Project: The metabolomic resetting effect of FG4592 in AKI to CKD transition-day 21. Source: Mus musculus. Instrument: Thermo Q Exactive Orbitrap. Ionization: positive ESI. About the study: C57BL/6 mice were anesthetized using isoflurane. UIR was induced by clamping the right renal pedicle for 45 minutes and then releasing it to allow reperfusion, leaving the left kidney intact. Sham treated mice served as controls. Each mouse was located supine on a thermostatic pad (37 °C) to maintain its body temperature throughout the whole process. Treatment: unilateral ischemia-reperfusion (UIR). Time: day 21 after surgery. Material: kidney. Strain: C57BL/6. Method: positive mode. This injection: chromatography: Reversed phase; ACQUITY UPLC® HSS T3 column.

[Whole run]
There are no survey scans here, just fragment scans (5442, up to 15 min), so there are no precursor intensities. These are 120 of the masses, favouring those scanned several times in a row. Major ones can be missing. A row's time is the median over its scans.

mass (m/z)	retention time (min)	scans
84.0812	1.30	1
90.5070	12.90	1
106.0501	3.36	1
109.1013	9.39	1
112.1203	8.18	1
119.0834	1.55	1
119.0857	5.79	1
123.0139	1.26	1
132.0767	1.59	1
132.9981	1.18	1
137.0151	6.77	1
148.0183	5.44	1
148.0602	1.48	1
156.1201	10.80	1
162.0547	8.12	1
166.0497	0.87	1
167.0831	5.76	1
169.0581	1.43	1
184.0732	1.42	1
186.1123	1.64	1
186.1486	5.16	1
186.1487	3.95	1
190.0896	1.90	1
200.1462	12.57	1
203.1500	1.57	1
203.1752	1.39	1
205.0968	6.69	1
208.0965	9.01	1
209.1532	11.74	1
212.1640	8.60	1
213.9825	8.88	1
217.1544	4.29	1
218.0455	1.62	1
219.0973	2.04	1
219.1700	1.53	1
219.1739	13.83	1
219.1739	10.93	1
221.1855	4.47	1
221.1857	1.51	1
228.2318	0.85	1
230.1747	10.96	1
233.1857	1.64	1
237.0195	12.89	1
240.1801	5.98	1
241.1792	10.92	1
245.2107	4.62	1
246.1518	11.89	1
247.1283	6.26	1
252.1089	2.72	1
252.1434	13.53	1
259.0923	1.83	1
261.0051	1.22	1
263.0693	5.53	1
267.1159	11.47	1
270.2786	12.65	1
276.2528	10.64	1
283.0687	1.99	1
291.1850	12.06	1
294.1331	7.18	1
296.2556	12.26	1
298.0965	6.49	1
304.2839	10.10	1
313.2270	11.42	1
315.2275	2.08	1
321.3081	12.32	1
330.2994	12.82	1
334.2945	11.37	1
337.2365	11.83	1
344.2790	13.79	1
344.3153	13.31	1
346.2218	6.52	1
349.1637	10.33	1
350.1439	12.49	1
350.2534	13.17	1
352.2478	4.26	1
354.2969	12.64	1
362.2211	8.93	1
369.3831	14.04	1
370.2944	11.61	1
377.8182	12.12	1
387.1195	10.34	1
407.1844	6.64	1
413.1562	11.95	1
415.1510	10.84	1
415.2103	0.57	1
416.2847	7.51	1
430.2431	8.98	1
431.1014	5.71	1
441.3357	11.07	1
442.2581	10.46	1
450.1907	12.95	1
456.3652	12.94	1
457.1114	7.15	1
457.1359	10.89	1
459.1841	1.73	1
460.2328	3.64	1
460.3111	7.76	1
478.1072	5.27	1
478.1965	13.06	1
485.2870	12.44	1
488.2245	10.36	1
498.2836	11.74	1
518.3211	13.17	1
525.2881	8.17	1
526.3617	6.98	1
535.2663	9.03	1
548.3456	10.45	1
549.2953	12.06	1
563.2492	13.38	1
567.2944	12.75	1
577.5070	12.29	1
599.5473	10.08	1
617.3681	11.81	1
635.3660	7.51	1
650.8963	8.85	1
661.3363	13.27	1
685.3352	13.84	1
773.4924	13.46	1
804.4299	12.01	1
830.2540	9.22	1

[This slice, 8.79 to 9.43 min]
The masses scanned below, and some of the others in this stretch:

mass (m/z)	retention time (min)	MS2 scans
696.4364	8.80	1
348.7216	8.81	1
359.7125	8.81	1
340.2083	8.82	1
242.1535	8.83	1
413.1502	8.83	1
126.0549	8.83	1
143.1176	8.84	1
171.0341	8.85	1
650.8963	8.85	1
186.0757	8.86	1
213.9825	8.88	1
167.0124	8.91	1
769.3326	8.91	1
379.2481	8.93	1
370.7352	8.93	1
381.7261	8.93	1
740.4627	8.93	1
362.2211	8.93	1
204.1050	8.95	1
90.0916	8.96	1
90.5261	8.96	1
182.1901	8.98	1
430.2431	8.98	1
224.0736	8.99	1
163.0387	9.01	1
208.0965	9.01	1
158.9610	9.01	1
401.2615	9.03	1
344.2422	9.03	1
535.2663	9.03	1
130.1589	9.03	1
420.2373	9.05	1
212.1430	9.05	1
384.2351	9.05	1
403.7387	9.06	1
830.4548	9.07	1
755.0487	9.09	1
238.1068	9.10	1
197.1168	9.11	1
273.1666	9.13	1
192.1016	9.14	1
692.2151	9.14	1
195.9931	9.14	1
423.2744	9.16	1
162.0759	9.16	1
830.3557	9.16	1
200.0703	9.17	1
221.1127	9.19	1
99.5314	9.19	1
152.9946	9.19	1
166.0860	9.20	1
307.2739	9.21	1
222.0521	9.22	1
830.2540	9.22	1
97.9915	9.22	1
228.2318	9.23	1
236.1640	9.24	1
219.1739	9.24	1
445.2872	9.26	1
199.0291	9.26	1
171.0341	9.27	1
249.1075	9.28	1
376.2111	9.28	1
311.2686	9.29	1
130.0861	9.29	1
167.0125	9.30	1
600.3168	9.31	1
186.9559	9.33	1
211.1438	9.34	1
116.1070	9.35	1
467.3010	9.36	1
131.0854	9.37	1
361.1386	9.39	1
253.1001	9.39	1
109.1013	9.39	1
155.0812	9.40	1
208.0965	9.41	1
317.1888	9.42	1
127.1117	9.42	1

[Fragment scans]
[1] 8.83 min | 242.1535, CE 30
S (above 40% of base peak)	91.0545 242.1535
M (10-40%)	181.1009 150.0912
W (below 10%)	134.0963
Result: Ion formula C16H20NO+; adduct and structure open. Likely class: Benzene and substituted derivatives.
Fragment ions:
91.0545 C7H7+ (C9H13NO lost)
134.0963 C9H12N+ (C7H8O lost)
150.0912 C9H12NO+ (C7H8 lost)
181.1009 C14H13+ (C2H7NO lost)
242.1535 precursor

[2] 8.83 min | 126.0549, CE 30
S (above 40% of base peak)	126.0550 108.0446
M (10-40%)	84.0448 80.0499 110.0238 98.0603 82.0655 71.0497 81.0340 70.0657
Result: C6H8NO2+; most likely C6H7NO2 as [M+H]+. No structure assigned.
Fragment ions:
70.0657 C4H8N+ (C2O2 lost)
71.0497 C4H7O+ (C2HNO lost)
80.0499 C5H6N+ (CH2O2 lost)
81.0340 C5H5O+ (CH3NO lost)
82.0655 C5H8N+ (CO2 lost)
84.0448 C4H6NO+ (C2H2O lost)
98.0603 C5H8NO+ (CO lost)
108.0446 C6H6NO+ (H2O lost)
110.0238 C5H4NO2+ (CH4 lost)
126.0550 precursor

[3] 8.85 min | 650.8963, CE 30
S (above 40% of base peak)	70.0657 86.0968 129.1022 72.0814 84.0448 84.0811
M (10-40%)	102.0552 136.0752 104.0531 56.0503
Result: Low-mass fragments fit 129.1022 C6H13N2O+, 102.0552 C4H8NO2+, 86.0968 C5H12N+, 84.0811 C5H10N+, 84.0448 C4H6NO+, 72.0814 C4H10N+, 70.0657 C4H8N+. Often a marker: 86.0968 (leucine or isoleucine immonium), 84.0811 (lysine or pipecolate immonium), 84.0448 (glutamate or glutamine fragment); isomers are possible. Formula: undetermined. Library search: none. The spectrum may be mixed.

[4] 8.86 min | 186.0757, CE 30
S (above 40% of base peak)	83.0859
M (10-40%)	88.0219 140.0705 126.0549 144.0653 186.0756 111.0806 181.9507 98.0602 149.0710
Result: Ion formula C8H12NO4+; adduct and structure open.
Fragment ions:
83.0859 C6H11+ (C2HNO4 lost)
98.0602 C5H8NO+ (C3H4O3 lost)
111.0806 C7H11O+ (CHNO3 lost)
126.0549 C6H8NO2+ (C2H4O2 lost)
140.0705 C7H10NO2+ (CH2O2 lost)
144.0653 C6H10NO3+ (C2H2O lost)
186.0756 precursor

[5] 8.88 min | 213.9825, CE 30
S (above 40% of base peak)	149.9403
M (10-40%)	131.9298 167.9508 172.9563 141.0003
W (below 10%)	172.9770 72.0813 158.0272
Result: Probably not a sample metabolite as such: iron adduct ion, FeC6H9N3Cl+.

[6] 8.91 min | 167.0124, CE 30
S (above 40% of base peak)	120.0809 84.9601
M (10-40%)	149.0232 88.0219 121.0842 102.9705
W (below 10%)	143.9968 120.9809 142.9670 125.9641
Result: Formula: undetermined. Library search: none. The spectrum may be mixed.

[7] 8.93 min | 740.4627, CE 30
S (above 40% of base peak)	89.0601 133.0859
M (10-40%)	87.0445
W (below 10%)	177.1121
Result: Likely HO-PEG16-OH, OCCOCCOCCOCCOCCOCCOCCOCCOCCOCCOCCOCCOCCOCCOCCOCCO (C32H66O17, [M+NH4]+).
Fragment ions:
87.0445 C4H7O2+
89.0601 C4H9O2+ from *CCOCCO
133.0859 C6H13O3+ from *CCOCCOCCO
177.1121 C8H17O4+ from *CCOCCOCCOCCO
Candidates for C32H66O17 [M+NH4]+, with the chance of each:
84% HO-PEG16-OH, OCCOCCOCCOCCOCCOCCOCCOCCOCCOCCOCCOCCOCCOCCOCCOCCO
16% something else

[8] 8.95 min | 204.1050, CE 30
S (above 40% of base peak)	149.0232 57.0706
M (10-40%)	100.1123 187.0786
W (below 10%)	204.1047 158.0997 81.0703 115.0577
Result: C9H18NO2S+; most likely C9H17NO2S as [M+H]+. No structure assigned. Much of the strong signal is not assigned to this ion.

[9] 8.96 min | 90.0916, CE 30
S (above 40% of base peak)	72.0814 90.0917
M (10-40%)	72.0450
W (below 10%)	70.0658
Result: C4H12NO+; most likely C4H11NO as [M+H]+. No structure assigned. Likely class: Organonitrogen compounds.
Fragment ions:
72.0814 C4H10N+ (H2O lost)
90.0917 precursor
Candidates for C4H11NO [M+H]+, with the chance of each:
46% Dimethylethanolamine, CN(C)CCO
54% something else

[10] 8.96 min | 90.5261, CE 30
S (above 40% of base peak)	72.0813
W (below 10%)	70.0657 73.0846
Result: Formula: undetermined. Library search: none. The spectrum may be mixed.

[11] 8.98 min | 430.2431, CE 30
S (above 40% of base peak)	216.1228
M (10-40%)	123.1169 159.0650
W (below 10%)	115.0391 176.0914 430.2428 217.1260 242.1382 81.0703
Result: Likely COC(=O)CCC(=O)OCCN1C(C)(C)CC(OC(=O)CCC(=O)OC)CC1(C)C (C21H35NO8, [M+H]+). Likely class: Carboxylic acids and derivatives.
Fragment ions:
81.0703 C6H9+
115.0391 C5H7O3+ from *C(=O)CCC(=O)OC
123.1169 C9H15+
159.0650 C7H11O4+ from *CCOC(=O)CCC(=O)OC
176.0914 C7H14NO4+
216.1228 C10H18NO4+
430.2428 precursor
Candidates for C21H35NO8 [M+H]+, with the chance of each:
78% COC(=O)CCC(=O)OCCN1C(C)(C)CC(OC(=O)CCC(=O)OC)CC1(C)C
22% something else

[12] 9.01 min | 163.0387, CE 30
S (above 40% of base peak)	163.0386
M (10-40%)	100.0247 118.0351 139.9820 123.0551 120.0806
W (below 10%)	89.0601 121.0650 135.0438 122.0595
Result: Low-mass fragments fit 89.0601 C4H9O2+. Often a marker: 89.0601 (polyethylene glycol unit); isomers are possible. Formula: undetermined. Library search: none. The spectrum may be mixed.

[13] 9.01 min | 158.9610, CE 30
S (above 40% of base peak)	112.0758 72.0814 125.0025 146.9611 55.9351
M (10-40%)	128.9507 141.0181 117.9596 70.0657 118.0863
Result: Reads as inorganic or metal-containing ion. A better scan would help confirm this.

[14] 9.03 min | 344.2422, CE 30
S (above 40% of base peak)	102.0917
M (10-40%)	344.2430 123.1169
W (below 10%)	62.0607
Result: C18H34NO5+; most likely C18H33NO5 as [M+H]+. No structure assigned. Likely class: Fatty Acyls.
Fragment ions:
62.0607 C2H8NO+
102.0917 C5H12NO+
123.1169 C9H15+
344.2430 precursor
Candidates for C18H33NO5 [M+H]+, with the chance of each:
7% CCCOC(=O)CCC(=O)OC1CC(C)(C)N(CCO)C(C)(C)C1 (in silico)
4% CC(C)OC(=O)CCC(=O)OC1CC(C)(C)N(CCO)C(C)(C)C1 (in silico)
89% something else

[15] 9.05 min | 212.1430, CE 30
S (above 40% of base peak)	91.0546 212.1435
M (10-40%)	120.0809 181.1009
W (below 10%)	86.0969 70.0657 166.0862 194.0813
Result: C15H18N+; most likely C15H17N as [M+H]+. No structure assigned. Likely class: Benzene and substituted derivatives.
Fragment ions:
70.0657 C4H8N+ (C11H10 lost)
86.0969 C5H12N+ (C10H6 lost)
91.0546 C7H7+ (C8H11N lost)
120.0809 C8H10N+ (C7H8 lost)
181.1009 C14H13+ (CH5N lost)
212.1435 precursor
Candidates for C15H17N [M+H]+, with the chance of each:
44% dibemethine, CN(Cc1ccccc1)Cc1ccccc1
56% something else

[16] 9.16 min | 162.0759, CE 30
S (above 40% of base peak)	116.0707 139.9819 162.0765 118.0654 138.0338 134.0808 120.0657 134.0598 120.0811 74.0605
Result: C6H12NO4+; most likely C6H11NO4 as [M+H]+. No structure assigned. The spectrum may be mixed.

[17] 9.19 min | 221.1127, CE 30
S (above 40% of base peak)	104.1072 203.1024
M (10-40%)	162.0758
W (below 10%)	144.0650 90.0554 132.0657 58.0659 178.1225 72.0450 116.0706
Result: C8H17N2O5+; most likely C8H16N2O5 as [M+H]+. No structure assigned.
Fragment ions:
58.0659 C3H8N+ (C5H9NO5 lost)
72.0450 C3H6NO+ (C5H11NO4 lost)
90.0554 C3H8NO2+ (C5H9NO3 lost)
104.1072 C5H14NO+ (C3H3NO4 lost)
116.0706 C5H10NO2+ (C3H7NO3 lost)
132.0657 C5H10NO3+ (C3H7NO2 lost)
144.0650 C6H10NO3+ (C2H7NO2 lost)
162.0758 C6H12NO4+ (C2H5NO lost)
203.1024 C8H15N2O4+ (H2O lost)
Candidates for C8H16N2O5 [M+H]+, with the chance of each:
8% 5-amino-2-(2,3-dihydroxypropylamino)-5-oxopentanoic acid, NC(=O)CCC(NCC(O)CO)C(=O)O
6% CC(NC(CCC(N)=O)C(=O)O)C(O)O
86% something else

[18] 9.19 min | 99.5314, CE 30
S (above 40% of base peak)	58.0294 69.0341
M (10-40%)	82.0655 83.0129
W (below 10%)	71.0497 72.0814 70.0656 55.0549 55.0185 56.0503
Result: Formula: undetermined. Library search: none. The spectrum may be mixed.

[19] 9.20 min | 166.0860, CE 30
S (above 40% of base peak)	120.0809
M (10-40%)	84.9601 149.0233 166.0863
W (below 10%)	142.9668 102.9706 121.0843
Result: Likely Phenylalanine, NC(Cc1ccccc1)C(=O)O (C9H11NO2, [M+H]+).
Fragment ions:
120.0809 C8H10N+ phenylalanine immonium
166.0863 precursor
Candidates for C9H11NO2 [M+H]+, with the chance of each:
86% Phenylalanine, NC(Cc1ccccc1)C(=O)O
14% something else

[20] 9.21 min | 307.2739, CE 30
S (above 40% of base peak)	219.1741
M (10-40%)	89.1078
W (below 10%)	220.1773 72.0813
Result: C19H35N2O+; most likely C19H34N2O as [M+H]+. No structure assigned.
Fragment ions:
72.0813 C4H10N+
89.1078 C4H13N2+
219.1741 C15H23O+ (C4H12N2 lost)
Candidates for C19H34N2O [M+H]+, with the chance of each:
22% CN(C)CCNCc1cc(C(C)(C)C)c(O)c(C(C)(C)C)c1
10% CC(C)(C)c1cc(CNCCCCN)cc(C(C)(C)C)c1O (in silico)
68% something else

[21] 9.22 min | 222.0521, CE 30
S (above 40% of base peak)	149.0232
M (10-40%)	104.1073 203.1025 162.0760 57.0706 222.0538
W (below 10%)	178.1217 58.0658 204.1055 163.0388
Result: Low-mass fragments fit 149.0232 C8H5O3+, 58.0658 C3H8N+. Often a marker: 149.0232 (phthalate); isomers are possible. Formula: undetermined. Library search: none.

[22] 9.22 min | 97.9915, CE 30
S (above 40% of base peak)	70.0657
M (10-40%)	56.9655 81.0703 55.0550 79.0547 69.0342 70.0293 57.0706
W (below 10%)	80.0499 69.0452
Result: Formula: undetermined. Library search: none. The spectrum may be mixed.

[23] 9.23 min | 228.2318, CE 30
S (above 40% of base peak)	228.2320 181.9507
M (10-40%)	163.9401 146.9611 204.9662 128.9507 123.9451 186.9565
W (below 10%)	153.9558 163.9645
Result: Reads as inorganic or metal-containing ion. A better scan would help confirm this. The spectrum may be mixed.

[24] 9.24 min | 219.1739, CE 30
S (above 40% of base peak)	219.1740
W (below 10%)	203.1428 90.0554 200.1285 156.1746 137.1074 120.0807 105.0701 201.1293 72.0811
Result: Low-mass fragments fit 156.1746 C10H22N+, 105.0701 C8H9+. Formula: undetermined. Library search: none.

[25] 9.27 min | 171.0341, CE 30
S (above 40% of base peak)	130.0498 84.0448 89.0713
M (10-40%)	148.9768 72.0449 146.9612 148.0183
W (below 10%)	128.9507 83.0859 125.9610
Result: Low-mass fragments fit 84.0448 C4H6NO+. Often a marker: 84.0448 (glutamate or glutamine fragment); isomers are possible. Formula: undetermined. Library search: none. The spectrum may be mixed.

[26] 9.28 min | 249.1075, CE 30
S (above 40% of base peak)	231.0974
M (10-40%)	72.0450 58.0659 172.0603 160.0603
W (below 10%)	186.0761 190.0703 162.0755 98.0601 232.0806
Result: C9H17N2O6+; most likely C9H16N2O6 as [M+H]+. No structure assigned.
Fragment ions:
58.0659 C3H8N+ (C6H9NO6 lost)
72.0450 C3H6NO+ (C6H11NO5 lost)
98.0601 C5H8NO+ (C4H9NO5 lost)
160.0603 C6H10NO4+ (C3H7NO2 lost)
162.0755 C6H12NO4+ (C3H5NO2 lost)
172.0603 C7H10NO4+ (C2H7NO2 lost)
186.0761 C8H12NO4+ (CH5NO2 lost)
231.0974 C9H15N2O5+ (H2O lost)

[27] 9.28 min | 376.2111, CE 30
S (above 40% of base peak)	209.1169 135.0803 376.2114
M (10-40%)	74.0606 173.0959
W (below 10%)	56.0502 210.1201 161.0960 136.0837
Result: Likely CC(C)(c1ccc(OCC(O)CN)cc1)c1ccc(OCC(O)CO)cc1 (C21H29NO5, [M+H]+). Likely class: Benzene and substituted derivatives.
Fragment ions:
56.0502 C3H6N+
74.0606 C3H8NO+
135.0803 C9H11O+
161.0960 C11H13O+
173.0959 C12H13O+
209.1169 C12H17O3+ from *C(C)(C)c1ccc(OCC(O)CO)cc1
376.2114 precursor
Candidates for C21H29NO5 [M+H]+, with the chance of each:
82% CC(C)(c1ccc(OCC(O)CN)cc1)c1ccc(OCC(O)CO)cc1
18% something else

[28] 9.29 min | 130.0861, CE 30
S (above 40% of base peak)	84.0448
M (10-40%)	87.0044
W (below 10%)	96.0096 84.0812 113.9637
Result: C6H12NO2+; most likely C6H11NO2 as [M+H]+. No structure assigned. The spectrum may be mixed.
Fragment ions:
84.0448 C4H6NO+ (C2H6O lost)
84.0812 C5H10N+ (CH2O2 lost)

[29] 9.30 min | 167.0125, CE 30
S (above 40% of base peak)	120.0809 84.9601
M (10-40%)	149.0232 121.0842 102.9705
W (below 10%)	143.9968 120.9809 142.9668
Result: Formula: undetermined. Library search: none. The spectrum may be mixed.

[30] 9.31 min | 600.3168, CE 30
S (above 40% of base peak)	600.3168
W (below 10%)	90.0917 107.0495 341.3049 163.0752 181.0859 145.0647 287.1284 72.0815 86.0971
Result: Low-mass fragments fit 145.0647 C10H9O+, 107.0495 C7H7O+, 90.0917 C4H12NO+, 86.0971 C5H12N+, 72.0815 C4H10N+. Candidate ion formulas, none certain: C33H46NO9+, score 0.34; C28H51NNaO9S+, score 0.10. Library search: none.

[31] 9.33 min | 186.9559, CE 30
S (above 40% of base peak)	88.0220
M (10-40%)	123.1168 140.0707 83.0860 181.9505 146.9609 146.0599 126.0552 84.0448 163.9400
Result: Probably not a sample metabolite as such: iron adduct ion, FeC4H5NO4+. A better scan would help confirm this. The spectrum may be mixed.

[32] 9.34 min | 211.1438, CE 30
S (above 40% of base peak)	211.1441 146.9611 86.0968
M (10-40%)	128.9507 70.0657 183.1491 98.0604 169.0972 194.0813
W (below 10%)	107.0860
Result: Best ion formula, uncertain: C11H19N2O2+. Likely class: Carboxylic acids and derivatives. The spectrum may be mixed.
Fragment ions:
70.0657 C4H8N+ (C7H11NO2 lost)
86.0968 C5H12N+ (C6H7NO2 lost)
98.0604 C5H8NO+ (C6H11NO lost)
107.0860 C8H11+ (C3H8N2O2 lost)
169.0972 C8H13N2O2+ (C3H6 lost)
183.1491 C10H19N2O+ (CO lost)
211.1441 precursor

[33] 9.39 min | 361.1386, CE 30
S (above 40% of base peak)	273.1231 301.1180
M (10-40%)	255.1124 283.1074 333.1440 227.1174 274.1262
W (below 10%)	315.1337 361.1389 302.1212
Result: C18H21N2O6+; most likely C18H20N2O6 as [M+H]+. No structure assigned.
Fragment ions:
273.1231 C15H17N2O3+ (C3H4O3 lost)
283.1074 C16H15N2O3+ (C2H6O3 lost)
301.1180 C16H17N2O4+ (C2H4O2 lost)
315.1337 C17H19N2O4+ (CH2O2 lost)
361.1389 precursor
Candidates for C18H20N2O6 [M+H]+, with the chance of each:
9% CC1=C(CCC(=O)O)C(=Cc2[nH]c(C=O)c(C)c2CCC(=O)O)NC1=O (in silico)
3% Cc1c(-c2[nH]c(C=O)c(CCC(=O)O)c2C)[nH]c(C=O)c1CCC(=O)O (in silico)
3% Cc1c(C=O)[nH]c(-c2[nH]c(C=O)c(C)c2CCC(=O)O)c1CCC(=O)O (in silico)
85% something else

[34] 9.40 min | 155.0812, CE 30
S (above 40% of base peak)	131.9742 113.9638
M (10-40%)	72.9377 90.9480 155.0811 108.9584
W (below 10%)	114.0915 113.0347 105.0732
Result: Best ion formula, uncertain: C7H11N2O2+. Another ion of the same compound would help confirm this. Much of the strong signal is not assigned to this ion. The spectrum may be mixed.

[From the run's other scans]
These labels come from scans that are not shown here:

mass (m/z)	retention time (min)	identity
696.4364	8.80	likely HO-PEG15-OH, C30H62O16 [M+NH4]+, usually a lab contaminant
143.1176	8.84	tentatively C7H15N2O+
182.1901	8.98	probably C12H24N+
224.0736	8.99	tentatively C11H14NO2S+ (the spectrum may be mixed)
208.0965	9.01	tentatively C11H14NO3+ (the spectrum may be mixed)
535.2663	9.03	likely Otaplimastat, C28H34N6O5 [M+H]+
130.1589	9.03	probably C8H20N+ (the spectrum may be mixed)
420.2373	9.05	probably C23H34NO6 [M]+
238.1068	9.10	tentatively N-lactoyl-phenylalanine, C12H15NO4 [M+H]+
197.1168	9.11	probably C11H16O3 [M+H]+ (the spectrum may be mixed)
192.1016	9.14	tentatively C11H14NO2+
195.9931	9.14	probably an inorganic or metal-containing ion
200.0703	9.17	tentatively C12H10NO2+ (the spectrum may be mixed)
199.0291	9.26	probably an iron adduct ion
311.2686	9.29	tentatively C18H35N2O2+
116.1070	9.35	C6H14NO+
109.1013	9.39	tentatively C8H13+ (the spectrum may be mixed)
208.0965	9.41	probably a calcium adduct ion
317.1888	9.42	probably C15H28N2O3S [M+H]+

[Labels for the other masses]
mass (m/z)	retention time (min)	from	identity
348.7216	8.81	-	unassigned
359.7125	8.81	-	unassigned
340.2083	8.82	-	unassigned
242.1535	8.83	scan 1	C16H20NO+
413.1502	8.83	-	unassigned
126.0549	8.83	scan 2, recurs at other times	probably C6H7NO2 [M+H]+ (perhaps background, or a peak's tail)
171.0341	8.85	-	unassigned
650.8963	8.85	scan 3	unassigned
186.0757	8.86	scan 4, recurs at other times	C8H12NO4+ (perhaps background, or a peak's tail)
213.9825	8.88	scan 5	probably an iron adduct ion
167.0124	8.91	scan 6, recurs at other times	unassigned (perhaps background, or a peak's tail)
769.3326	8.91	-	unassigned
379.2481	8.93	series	probably a PEG-type polymer or detergent, in a series 44.026 Da apart in neutral mass
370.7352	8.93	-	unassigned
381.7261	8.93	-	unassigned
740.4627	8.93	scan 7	likely HO-PEG16-OH, C32H66O17 [M+NH4]+, usually a lab contaminant
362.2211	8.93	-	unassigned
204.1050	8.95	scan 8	probably C9H17NO2S [M+H]+ (the spectrum may be mixed)
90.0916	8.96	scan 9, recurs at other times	probably C4H11NO [M+H]+ (perhaps background, or a peak's tail)
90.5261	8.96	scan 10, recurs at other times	unassigned (perhaps background, or a peak's tail)
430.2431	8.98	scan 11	likely COC(=O)CCC(=O)OCCN1C(C)(C)CC(OC(=O)CCC(=O)OC)CC1(C)C, C21H35NO8 [M+H]+, usually a lab contaminant
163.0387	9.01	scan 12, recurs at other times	unassigned (perhaps background, or a peak's tail)
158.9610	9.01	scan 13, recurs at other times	probably an inorganic or metal-containing ion (perhaps background, or a peak's tail)
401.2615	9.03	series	probably a PEG-type polymer or detergent, in a series 44.026 Da apart in neutral mass
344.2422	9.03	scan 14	probably C18H33NO5 [M+H]+
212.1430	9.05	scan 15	probably C15H17N [M+H]+
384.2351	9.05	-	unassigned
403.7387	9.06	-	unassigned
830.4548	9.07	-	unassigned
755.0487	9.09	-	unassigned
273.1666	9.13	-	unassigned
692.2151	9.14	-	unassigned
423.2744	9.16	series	probably a PEG-type polymer or detergent, in a series 44.026 Da apart in neutral mass
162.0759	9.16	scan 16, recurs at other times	probably C6H11NO4 [M+H]+ (the spectrum may be mixed) (perhaps background, or a peak's tail)
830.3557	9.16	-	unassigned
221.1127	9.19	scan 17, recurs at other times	probably C8H16N2O5 [M+H]+ (perhaps background, or a peak's tail)
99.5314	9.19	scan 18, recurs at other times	unassigned (perhaps background, or a peak's tail)
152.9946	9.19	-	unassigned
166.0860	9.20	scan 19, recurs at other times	likely Phenylalanine, C9H11NO2 [M+H]+ (perhaps background, or a peak's tail)
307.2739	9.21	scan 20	probably C19H34N2O [M+H]+
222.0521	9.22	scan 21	unassigned
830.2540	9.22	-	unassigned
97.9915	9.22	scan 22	unassigned
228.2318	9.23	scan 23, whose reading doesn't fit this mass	unassigned
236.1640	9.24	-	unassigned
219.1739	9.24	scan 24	unassigned
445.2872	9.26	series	probably a PEG-type polymer or detergent, in a series 44.026 Da apart in neutral mass
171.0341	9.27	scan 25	unassigned
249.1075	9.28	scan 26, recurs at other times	probably C9H16N2O6 [M+H]+ (perhaps background, or a peak's tail)
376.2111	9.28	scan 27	likely CC(C)(c1ccc(OCC(O)CN)cc1)c1ccc(OCC(O)CO)cc1, C21H29NO5 [M+H]+, usually a lab contaminant
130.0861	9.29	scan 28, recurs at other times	probably C6H11NO2 [M+H]+ (the spectrum may be mixed) (perhaps background, or a peak's tail)
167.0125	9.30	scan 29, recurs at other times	unassigned (perhaps background, or a peak's tail)
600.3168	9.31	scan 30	unassigned
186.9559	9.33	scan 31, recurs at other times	probably an iron adduct ion (perhaps background, or a peak's tail)
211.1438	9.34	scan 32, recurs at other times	tentatively C11H19N2O2+ (the spectrum may be mixed) (perhaps background, or a peak's tail)
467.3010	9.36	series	probably a PEG-type polymer or detergent, in a series 44.026 Da apart in neutral mass
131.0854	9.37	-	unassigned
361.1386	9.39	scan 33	probably C18H20N2O6 [M+H]+
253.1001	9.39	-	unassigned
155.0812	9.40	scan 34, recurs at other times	tentatively C7H11N2O2+ (the spectrum may be mixed) (perhaps background, or a peak's tail)
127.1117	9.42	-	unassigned